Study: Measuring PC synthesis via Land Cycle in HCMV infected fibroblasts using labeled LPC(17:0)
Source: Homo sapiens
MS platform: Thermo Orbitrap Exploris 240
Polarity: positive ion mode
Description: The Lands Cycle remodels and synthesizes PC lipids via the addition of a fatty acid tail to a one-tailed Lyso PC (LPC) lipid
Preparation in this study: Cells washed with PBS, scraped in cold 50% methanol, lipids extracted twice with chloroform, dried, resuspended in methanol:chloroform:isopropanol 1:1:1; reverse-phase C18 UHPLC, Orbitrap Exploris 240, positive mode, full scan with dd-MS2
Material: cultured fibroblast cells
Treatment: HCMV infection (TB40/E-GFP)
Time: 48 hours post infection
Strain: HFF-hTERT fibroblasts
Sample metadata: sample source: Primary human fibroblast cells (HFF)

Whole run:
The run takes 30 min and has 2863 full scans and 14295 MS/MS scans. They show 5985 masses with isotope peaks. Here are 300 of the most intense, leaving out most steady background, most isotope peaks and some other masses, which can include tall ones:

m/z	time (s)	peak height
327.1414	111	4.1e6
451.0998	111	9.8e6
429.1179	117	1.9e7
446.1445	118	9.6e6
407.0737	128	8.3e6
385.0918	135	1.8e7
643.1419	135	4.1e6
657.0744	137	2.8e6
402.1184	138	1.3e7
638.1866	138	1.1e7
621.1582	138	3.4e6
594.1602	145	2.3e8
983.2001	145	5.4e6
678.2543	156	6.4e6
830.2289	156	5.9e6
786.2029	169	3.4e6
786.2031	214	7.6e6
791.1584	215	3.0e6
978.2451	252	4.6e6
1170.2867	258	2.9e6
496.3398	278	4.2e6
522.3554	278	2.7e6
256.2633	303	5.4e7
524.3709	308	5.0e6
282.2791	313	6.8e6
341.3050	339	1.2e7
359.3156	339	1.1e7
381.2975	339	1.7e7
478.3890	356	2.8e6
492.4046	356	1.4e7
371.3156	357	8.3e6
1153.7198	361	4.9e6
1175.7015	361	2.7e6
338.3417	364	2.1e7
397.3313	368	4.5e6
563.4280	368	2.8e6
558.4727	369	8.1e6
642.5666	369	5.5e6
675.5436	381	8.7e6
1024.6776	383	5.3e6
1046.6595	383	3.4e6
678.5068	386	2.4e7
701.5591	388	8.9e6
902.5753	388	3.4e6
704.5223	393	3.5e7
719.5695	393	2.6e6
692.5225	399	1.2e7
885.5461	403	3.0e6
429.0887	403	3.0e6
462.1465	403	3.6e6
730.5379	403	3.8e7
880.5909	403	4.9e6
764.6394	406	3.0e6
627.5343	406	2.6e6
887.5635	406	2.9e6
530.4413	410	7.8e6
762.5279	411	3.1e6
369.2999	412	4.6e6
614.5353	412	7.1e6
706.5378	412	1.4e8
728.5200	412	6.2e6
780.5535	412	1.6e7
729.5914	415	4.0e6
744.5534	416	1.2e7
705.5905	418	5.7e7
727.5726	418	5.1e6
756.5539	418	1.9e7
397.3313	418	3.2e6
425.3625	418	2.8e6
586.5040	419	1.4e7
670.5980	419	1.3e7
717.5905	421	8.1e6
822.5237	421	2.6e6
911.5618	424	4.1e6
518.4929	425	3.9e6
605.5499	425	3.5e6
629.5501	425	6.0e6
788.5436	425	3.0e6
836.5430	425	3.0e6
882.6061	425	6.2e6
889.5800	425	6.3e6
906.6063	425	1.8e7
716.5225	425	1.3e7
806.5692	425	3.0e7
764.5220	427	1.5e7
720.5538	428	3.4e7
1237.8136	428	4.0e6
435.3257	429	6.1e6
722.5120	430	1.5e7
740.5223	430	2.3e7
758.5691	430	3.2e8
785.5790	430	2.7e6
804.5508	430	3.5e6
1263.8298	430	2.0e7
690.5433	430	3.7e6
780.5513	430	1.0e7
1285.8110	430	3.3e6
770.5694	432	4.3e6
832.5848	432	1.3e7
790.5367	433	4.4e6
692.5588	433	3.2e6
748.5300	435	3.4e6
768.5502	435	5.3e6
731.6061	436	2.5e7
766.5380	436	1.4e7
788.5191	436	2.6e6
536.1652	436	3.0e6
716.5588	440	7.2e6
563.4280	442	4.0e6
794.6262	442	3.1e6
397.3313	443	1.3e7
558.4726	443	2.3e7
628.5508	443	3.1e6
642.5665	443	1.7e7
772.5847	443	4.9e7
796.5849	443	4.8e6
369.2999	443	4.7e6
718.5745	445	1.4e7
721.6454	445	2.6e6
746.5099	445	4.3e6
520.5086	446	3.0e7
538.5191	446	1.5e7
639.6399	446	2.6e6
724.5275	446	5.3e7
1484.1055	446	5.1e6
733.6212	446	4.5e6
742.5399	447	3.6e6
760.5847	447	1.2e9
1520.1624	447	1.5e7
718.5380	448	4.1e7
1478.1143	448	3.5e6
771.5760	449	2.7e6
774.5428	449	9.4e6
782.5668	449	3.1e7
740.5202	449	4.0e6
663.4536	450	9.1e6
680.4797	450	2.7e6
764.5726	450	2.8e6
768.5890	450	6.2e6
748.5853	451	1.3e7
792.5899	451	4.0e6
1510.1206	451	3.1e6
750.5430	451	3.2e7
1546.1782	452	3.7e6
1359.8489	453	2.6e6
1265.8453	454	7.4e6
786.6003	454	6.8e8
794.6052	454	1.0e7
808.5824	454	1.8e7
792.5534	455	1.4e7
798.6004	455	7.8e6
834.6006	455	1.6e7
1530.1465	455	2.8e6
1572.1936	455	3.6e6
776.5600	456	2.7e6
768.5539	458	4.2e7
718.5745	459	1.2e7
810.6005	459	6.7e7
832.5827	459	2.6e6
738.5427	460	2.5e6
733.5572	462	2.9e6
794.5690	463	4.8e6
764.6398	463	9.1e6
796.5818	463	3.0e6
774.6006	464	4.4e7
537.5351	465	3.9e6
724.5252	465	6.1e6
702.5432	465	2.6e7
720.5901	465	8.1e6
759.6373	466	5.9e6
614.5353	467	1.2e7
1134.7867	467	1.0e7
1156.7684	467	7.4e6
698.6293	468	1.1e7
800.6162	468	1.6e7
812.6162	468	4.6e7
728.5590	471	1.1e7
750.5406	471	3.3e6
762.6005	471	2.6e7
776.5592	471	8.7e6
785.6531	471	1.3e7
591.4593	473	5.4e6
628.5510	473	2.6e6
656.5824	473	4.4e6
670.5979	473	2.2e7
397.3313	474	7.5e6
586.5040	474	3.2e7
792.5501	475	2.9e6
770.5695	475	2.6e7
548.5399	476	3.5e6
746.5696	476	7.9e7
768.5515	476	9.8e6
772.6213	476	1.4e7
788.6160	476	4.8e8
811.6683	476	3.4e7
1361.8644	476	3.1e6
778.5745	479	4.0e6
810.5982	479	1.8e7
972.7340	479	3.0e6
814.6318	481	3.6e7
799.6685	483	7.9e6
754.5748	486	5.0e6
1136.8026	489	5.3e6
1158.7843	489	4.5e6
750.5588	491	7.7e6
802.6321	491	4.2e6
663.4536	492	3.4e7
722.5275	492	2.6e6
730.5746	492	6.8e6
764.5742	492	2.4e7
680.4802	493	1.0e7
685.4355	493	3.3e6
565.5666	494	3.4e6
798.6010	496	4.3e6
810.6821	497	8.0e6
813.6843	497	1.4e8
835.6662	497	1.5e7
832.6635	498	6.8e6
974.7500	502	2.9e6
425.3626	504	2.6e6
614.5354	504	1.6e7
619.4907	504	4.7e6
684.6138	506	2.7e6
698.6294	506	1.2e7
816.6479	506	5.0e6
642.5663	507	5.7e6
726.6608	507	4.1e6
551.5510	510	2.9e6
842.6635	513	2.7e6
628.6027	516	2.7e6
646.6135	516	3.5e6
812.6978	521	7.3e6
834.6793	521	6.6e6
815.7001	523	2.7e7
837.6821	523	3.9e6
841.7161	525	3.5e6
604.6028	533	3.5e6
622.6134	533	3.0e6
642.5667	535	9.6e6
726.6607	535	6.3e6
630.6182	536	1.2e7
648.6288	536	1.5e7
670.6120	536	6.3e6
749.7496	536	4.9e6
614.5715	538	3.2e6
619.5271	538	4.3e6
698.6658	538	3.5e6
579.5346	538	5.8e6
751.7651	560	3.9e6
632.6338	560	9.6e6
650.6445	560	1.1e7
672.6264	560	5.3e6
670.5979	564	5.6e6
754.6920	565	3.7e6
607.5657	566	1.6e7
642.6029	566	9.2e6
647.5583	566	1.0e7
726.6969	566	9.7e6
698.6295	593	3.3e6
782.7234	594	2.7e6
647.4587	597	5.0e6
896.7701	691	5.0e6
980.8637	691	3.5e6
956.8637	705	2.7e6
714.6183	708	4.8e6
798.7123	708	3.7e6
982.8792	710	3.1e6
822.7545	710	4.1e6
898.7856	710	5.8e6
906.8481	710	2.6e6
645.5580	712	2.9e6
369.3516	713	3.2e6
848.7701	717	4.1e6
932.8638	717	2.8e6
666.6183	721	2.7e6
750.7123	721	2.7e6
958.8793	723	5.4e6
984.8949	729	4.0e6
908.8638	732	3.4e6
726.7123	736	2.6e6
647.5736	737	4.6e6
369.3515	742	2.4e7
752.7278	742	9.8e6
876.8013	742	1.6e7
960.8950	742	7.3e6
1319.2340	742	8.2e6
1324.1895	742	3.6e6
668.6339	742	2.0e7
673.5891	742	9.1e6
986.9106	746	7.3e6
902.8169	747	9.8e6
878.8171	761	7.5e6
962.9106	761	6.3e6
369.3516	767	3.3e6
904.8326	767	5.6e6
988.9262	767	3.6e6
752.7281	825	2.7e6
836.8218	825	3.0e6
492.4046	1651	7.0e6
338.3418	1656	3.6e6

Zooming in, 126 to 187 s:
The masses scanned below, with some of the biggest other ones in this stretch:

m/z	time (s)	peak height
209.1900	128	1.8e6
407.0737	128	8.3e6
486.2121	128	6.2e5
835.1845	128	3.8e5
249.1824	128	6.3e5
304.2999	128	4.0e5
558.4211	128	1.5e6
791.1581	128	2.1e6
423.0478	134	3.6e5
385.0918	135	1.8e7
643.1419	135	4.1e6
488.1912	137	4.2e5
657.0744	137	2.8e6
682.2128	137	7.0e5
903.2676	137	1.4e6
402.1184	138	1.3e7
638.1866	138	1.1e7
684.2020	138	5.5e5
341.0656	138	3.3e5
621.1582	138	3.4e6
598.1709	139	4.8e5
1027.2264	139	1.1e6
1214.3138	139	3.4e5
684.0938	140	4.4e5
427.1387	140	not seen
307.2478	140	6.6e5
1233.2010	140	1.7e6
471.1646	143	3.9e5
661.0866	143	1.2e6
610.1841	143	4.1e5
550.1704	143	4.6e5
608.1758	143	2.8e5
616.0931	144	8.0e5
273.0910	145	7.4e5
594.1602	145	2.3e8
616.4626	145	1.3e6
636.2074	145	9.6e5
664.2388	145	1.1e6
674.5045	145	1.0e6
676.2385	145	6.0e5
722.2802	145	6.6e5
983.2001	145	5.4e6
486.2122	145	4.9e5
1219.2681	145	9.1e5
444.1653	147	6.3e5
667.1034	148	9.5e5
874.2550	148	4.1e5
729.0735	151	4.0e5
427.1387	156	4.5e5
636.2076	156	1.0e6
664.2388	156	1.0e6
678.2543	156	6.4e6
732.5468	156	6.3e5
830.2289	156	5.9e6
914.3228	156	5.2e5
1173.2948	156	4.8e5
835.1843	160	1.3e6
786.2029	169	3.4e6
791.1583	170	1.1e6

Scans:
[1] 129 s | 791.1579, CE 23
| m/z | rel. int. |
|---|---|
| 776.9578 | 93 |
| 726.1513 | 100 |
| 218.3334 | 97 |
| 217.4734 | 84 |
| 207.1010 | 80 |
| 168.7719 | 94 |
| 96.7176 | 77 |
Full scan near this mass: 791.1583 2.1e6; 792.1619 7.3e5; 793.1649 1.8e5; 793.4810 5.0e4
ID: Ion formula probably C40H32NaO16+. Another ion of the same compound would help confirm this. Some main peaks are unassigned, so the spectrum may be mixed.

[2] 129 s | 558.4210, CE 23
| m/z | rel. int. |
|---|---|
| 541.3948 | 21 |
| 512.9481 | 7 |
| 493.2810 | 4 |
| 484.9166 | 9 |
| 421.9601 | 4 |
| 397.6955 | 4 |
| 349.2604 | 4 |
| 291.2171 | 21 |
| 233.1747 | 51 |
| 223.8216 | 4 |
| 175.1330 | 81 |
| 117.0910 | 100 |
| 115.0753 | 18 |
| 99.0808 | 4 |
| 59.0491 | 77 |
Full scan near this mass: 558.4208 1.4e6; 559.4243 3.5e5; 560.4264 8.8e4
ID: [M+NH4]+ of C27H56O10, probably PPG (9), CC(O)COC(C)COC(C)COC(C)COC(C)COC(C)COC(C)COC(C)COC(C)CO. Class: Organooxygen compounds.
Peak formulas, by exact mass:
59.0491 = C3H7O+
99.0808 = C6H11O+
115.0753 = C6H11O2+
117.0910 = C6H13O2+
175.1330 = C9H19O3+
233.1747 = C12H25O4+
291.2171 = C15H31O5+
541.3948 = C27H57O10+
Chance of each structure for C27H56O10 [M+NH4]+:
0.86 PPG (9), CC(O)COC(C)COC(C)COC(C)COC(C)COC(C)COC(C)COC(C)COC(C)CO
0.14 not listed

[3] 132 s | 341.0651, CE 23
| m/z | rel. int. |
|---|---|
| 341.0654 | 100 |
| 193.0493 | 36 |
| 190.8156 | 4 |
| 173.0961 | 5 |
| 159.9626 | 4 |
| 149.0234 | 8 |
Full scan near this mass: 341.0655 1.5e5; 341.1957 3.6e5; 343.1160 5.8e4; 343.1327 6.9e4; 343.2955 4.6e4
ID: Ion formula probably C18H13O7+. The spectrum may be mixed.
Peak formulas, by exact mass:
149.0234 = C8H5O3+
193.0493 = C10H9O4+
341.0654 = precursor

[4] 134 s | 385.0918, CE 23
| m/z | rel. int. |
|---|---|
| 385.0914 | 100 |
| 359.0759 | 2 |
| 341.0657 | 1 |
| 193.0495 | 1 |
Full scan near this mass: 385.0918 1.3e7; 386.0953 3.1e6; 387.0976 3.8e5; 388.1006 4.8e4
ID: Tentatively O=C1OCCOC(=O)c2ccc(cc2)C(=O)OCCOC(=O)c2ccc1cc2 (C20H16O8, [M+H]+).
Peak formulas, by exact mass:
193.0495 = C10H9O4+
341.0657 = C18H13O7+
359.0759 = C18H15O8+
385.0914 = precursor
Chance of each structure for C20H16O8 [M+H]+:
0.63 O=C1OCCOC(=O)c2ccc(cc2)C(=O)OCCOC(=O)c2ccc1cc2
0.05 O=C1OCCOC(=O)c2cccc(c2)C(=O)OCCOC(=O)c2cccc1c2
0.32 not listed

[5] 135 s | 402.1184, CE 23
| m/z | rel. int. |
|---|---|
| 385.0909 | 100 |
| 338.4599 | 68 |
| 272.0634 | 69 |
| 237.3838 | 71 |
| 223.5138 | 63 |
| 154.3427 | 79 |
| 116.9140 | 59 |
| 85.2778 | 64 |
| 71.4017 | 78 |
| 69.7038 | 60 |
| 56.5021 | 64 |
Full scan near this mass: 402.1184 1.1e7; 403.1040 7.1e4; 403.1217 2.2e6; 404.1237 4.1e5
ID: Ion formula probably C20H20NO8+. Another ion of the same compound would help confirm this. Some main peaks are unassigned, so the spectrum may be mixed.

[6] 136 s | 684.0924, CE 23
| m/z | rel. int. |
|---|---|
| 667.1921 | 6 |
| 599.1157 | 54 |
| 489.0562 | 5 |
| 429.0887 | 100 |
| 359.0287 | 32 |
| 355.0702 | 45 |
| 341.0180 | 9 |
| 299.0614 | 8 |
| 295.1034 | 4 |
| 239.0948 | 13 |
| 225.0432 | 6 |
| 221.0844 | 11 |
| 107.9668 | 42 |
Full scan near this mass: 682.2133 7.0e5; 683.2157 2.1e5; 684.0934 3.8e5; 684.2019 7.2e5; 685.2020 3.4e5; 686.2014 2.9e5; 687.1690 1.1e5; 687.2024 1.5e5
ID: Reads as siloxane background ion. The spectrum may be mixed.

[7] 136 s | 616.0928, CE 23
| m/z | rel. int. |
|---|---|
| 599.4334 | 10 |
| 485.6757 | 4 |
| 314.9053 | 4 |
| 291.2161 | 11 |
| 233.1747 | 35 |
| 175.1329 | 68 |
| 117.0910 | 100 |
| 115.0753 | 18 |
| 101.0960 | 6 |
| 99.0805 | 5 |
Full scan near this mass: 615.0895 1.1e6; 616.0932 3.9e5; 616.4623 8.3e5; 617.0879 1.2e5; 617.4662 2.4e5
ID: Formula: undetermined. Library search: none. The spectrum may be mixed.

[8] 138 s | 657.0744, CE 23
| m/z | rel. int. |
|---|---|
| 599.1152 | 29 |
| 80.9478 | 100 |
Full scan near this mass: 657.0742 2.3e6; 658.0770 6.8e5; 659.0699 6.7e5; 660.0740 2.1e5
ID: Reads as inorganic or metal-containing ion. A better scan would help confirm this.

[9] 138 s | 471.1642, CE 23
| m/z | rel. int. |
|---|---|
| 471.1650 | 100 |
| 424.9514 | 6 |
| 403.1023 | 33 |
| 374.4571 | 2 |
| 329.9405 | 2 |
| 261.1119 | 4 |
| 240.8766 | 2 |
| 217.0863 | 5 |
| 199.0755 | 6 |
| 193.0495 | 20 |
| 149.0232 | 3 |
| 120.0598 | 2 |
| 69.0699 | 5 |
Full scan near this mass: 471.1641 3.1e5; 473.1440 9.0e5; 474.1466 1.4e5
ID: Losses from the precursor: C5H8 to 403.1023. Tentative formulas, best first: C25H27O9+ 0.50; C17H31N2O11S+ 0.09. If right, neutral C25H26O9, [M+H]+. Assuming C25H27O9+: fragment formulas: 403.1023 C20H19O9+, 261.1119 C15H17O4+, 217.0863 C13H13O3+, 199.0755 C13H11O2+, 193.0495 C10H9O4+, 149.0232 C8H5O3+, 69.0699 C5H9+. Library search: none.

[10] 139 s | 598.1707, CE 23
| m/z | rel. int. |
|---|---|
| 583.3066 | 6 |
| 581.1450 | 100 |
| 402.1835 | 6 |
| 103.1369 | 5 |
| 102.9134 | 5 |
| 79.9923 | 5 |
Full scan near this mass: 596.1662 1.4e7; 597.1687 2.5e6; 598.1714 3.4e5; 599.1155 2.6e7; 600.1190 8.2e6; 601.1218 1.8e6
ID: Losses from the precursor: NH3 to 581.1450. Tentative formulas, best first: C33H28NO10+ 0.63. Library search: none.

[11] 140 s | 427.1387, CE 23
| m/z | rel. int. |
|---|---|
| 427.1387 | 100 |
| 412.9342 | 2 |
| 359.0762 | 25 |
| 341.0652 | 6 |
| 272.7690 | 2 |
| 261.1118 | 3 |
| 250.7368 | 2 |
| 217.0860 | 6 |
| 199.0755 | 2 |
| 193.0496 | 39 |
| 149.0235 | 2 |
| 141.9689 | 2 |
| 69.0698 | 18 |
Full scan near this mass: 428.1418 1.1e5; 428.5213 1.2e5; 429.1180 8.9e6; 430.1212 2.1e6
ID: Ion formula probably C23H23O8+.
Peak formulas, by exact mass:
69.0698 = C5H9+
149.0235 = C8H5O3+
193.0496 = C10H9O4+
199.0755 = C13H11O2+
217.0860 = C13H13O3+
261.1118 = C15H17O4+
341.0652 = C18H13O7+
359.0762 = C18H15O8+
427.1387 = precursor

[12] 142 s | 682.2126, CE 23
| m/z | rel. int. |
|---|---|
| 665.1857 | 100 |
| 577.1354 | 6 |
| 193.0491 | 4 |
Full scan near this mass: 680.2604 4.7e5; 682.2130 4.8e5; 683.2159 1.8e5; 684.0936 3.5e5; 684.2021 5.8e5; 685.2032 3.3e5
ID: Losses from the precursor: NH3 to 665.1857. Tentative formulas, best first: C34H41BrN3O7+ 0.29. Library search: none.

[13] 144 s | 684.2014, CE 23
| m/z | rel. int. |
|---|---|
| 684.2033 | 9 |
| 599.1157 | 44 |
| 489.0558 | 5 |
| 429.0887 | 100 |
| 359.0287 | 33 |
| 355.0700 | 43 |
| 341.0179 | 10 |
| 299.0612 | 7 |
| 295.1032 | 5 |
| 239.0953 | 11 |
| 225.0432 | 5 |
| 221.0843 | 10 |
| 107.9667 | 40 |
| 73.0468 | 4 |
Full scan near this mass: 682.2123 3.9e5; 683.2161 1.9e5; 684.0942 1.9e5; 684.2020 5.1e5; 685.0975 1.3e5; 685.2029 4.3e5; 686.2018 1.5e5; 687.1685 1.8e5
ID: Reads as siloxane background ion.

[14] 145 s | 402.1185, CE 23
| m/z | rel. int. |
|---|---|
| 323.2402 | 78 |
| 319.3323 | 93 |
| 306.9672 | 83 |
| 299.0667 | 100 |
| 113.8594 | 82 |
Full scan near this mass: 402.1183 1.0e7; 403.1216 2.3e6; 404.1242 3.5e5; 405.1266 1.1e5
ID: Ion formula probably C20H20NO8+. Another ion of the same compound would help confirm this. Some main peaks are unassigned, so the spectrum may be mixed.

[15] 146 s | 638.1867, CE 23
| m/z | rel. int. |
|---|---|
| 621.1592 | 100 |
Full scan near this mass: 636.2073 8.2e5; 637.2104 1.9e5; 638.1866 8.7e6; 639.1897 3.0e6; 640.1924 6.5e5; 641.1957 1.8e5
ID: Ion formula probably C32H32NO13+.
Peak formulas, by exact mass:
621.1592 = C32H29O13+

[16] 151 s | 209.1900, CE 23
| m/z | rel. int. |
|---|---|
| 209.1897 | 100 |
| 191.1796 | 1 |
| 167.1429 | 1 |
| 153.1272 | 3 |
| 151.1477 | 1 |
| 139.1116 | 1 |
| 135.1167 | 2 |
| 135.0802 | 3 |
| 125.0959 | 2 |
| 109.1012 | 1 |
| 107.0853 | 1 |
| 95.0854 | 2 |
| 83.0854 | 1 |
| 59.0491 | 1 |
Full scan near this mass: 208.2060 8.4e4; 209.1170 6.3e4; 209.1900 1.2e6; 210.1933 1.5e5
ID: Composition C14H25O+; not identified further.
Peak formulas, by exact mass:
59.0491 = C3H7O+
83.0854 = C6H11+
95.0854 = C7H11+
107.0853 = C8H11+
109.1012 = C8H13+
125.0959 = C8H13O+
135.1167 = C10H15+
139.1116 = C9H15O+
151.1477 = C11H19+
153.1272 = C10H17O+
167.1429 = C11H19O+
191.1796 = C14H23+
209.1897 = precursor

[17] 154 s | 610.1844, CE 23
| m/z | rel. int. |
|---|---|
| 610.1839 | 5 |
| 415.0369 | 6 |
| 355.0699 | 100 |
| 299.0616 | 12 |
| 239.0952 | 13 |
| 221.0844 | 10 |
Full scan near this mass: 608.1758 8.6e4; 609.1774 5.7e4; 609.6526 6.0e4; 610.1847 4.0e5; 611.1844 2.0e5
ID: Reads as siloxane background ion.

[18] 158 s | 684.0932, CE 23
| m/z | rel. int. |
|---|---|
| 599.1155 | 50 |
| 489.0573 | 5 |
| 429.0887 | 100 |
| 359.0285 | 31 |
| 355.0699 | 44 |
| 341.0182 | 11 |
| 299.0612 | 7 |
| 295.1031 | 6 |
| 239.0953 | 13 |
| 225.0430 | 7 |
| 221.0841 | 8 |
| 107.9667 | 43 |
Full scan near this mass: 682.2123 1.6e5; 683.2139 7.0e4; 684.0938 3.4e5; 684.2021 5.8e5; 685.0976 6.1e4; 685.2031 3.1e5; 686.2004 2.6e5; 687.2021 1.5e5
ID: Reads as siloxane background ion. The spectrum may be mixed.

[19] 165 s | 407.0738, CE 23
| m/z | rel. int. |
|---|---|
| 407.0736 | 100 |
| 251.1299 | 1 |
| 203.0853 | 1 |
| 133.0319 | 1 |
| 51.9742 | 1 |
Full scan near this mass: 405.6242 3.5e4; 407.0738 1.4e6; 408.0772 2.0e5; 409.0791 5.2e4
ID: Ion formula probably C20H16NaO8+. A better scan would help confirm this.

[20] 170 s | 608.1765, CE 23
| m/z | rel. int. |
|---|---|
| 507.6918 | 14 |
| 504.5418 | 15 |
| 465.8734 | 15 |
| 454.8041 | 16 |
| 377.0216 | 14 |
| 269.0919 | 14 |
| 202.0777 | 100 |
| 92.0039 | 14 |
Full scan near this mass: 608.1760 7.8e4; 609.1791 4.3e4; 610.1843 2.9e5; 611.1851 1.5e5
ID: Formula: undetermined. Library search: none.

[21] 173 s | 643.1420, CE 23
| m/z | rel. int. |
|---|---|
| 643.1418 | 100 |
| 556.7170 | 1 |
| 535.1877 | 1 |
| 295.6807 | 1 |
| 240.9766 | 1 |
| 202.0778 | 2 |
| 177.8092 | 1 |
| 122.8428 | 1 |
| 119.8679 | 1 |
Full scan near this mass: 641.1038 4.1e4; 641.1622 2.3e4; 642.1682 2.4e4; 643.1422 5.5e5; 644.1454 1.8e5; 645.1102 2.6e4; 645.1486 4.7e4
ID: This mass peaks at the same time as that of scan 15, and the two masses fit one molecule, C32H28O13, as [M+NH4]+ there and [M+Na]+ here. Without that clue: Formula: undetermined. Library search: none.

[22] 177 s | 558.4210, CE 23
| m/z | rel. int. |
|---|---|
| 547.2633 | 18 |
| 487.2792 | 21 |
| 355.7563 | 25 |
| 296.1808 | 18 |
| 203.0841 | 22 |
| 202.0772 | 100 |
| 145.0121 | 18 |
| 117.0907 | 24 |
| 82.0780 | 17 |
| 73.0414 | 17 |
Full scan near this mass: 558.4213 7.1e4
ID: Composition C27H60NO10+; not identified further. A better scan would help confirm this.

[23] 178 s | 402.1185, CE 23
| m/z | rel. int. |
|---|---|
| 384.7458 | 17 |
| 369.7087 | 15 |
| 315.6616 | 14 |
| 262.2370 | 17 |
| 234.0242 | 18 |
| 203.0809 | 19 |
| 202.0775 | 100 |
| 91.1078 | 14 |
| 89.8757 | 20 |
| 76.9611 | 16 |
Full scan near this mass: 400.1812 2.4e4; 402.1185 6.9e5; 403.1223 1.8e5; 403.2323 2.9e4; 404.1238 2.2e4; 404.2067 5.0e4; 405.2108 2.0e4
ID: Ion formula probably C20H20NO8+. Another ion of the same compound would help confirm this. Some main peaks are unassigned, so the spectrum may be mixed.

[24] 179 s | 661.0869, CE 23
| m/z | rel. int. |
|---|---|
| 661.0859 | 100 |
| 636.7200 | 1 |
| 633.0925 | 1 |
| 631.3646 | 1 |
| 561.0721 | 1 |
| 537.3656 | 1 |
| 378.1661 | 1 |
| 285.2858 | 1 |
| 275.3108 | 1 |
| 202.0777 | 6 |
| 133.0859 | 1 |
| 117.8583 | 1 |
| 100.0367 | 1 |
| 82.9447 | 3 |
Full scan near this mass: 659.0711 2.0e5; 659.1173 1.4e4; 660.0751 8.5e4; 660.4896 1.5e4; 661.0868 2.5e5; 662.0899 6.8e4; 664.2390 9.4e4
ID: Losses from the precursor: CO to 633.0925. Formula: undetermined. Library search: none.

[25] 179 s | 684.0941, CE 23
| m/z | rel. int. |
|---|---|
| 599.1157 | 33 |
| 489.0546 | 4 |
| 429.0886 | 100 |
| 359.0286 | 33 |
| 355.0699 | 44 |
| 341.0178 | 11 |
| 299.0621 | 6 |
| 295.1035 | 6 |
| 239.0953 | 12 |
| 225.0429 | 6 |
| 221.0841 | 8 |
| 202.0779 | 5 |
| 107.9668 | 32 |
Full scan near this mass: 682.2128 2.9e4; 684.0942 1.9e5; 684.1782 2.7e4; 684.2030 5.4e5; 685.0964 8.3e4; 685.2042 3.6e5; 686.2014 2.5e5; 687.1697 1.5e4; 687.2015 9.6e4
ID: Reads as siloxane background ion. The spectrum may be mixed.

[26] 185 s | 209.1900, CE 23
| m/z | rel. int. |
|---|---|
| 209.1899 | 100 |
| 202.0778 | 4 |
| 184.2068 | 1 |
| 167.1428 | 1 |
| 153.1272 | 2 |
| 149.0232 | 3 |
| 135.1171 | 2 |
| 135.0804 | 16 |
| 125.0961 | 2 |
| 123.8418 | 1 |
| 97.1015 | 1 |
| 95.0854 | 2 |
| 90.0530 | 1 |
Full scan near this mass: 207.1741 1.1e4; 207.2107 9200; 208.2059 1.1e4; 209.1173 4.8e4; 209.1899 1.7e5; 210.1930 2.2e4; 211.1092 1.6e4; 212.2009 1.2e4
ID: C14H25O+; most likely C14H24O as [M+H]+. No structure assigned.

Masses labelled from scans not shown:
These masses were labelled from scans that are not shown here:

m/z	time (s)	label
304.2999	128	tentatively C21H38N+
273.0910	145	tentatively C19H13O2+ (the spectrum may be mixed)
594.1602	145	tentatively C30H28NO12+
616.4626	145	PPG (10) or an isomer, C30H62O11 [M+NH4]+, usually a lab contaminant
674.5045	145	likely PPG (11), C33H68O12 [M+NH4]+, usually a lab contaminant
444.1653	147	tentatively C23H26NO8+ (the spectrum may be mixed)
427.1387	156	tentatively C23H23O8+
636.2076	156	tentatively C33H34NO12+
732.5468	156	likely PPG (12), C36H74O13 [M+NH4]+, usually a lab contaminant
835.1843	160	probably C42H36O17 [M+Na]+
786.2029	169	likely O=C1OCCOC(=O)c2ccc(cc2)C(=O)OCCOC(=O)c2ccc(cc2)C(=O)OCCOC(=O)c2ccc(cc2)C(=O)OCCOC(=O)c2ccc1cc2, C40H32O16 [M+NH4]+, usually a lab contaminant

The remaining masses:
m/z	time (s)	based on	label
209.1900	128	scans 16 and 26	probably C14H24O [M+H]+
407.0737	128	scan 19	tentatively C20H16NaO8+
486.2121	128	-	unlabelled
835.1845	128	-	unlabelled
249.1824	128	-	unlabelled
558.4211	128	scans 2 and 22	likely PPG (9), C27H56O10 [M+NH4]+, usually a lab contaminant
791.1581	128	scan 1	tentatively C40H32NaO16+ (the spectrum may be mixed)
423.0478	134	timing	probably [M+K]+ of the molecule that gives 385.0918 (C20H16O8), usually a lab contaminant
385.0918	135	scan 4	tentatively O=C1OCCOC(=O)c2ccc(cc2)C(=O)OCCOC(=O)c2ccc1cc2, C20H16O8 [M+H]+, usually a lab contaminant
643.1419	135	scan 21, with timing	probably [M+Na]+ of the molecule that gives 638.1866 (tentatively C32H28O13)
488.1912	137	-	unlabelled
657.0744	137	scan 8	probably an inorganic or metal-containing ion
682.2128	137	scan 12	unlabelled
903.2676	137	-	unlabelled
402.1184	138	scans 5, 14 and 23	tentatively C20H20NO8+ (the spectrum may be mixed)
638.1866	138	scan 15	tentatively C32H32NO13+, which with 621.1582 and 643.1419 fits [M+NH4]+ of C32H28O13
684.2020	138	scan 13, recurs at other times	probably a siloxane background ion (perhaps background, or a peak's tail)
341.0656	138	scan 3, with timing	C18H13O7+, probably an in-source fragment of the molecule that gives 385.0918 (C20H16O8), usually a lab contaminant
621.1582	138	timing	probably [M+H]+ of the molecule that gives 638.1866 (tentatively C32H28O13)
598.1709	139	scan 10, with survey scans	probably an isotope peak of 594.1602
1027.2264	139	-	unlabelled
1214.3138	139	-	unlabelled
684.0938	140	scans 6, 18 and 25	probably a siloxane background ion
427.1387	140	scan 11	tentatively C23H23O8+ (not in the survey scan, so doubtful)
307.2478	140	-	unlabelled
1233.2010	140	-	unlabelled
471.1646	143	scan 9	unlabelled
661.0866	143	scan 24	unlabelled
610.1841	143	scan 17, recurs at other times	probably a siloxane background ion (perhaps background, or a peak's tail)
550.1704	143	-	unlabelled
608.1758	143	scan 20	unlabelled
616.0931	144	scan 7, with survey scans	probably an isotope peak of 615.0897
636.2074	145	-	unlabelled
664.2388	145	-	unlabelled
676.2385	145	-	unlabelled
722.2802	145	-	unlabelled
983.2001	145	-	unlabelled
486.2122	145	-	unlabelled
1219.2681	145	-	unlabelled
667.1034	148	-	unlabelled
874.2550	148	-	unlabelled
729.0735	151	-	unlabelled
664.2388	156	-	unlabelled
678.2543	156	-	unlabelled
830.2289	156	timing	probably [M+NH4]+ of the molecule that gives 835.1843 (C42H36O17)
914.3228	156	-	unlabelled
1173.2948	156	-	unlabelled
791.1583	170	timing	probably [M+Na]+ of the molecule that gives 786.2029 (C40H32O16), usually a lab contaminant

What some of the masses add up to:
- At 135 s, 3 masses probably come from one molecule, tentatively O=C1OCCOC(=O)c2ccc(cc2)C(=O)OCCOC(=O)c2ccc1cc2 (C20H16O8), usually a lab contaminant: 385.0918 [M+H]+, 423.0478 [M+K]+ and 341.0656 fragment.
- At 138 s, 3 masses probably come from one molecule, C32H28O13: 638.1866 [M+NH4]+, 621.1582 [M+H]+ and 643.1419 [M+Na]+.
- At 160 s, 2 masses probably come from one molecule, C42H36O17: 835.1843 [M+Na]+ and 830.2289 [M+NH4]+.
- At 169 s, 2 masses probably come from one molecule, likely O=C1OCCOC(=O)c2ccc(cc2)C(=O)OCCOC(=O)c2ccc(cc2)C(=O)OCCOC(=O)c2ccc(cc2)C(=O)OCCOC(=O)c2ccc1cc2 (C40H32O16), usually a lab contaminant: 786.2029 [M+NH4]+ and 791.1583 [M+Na]+.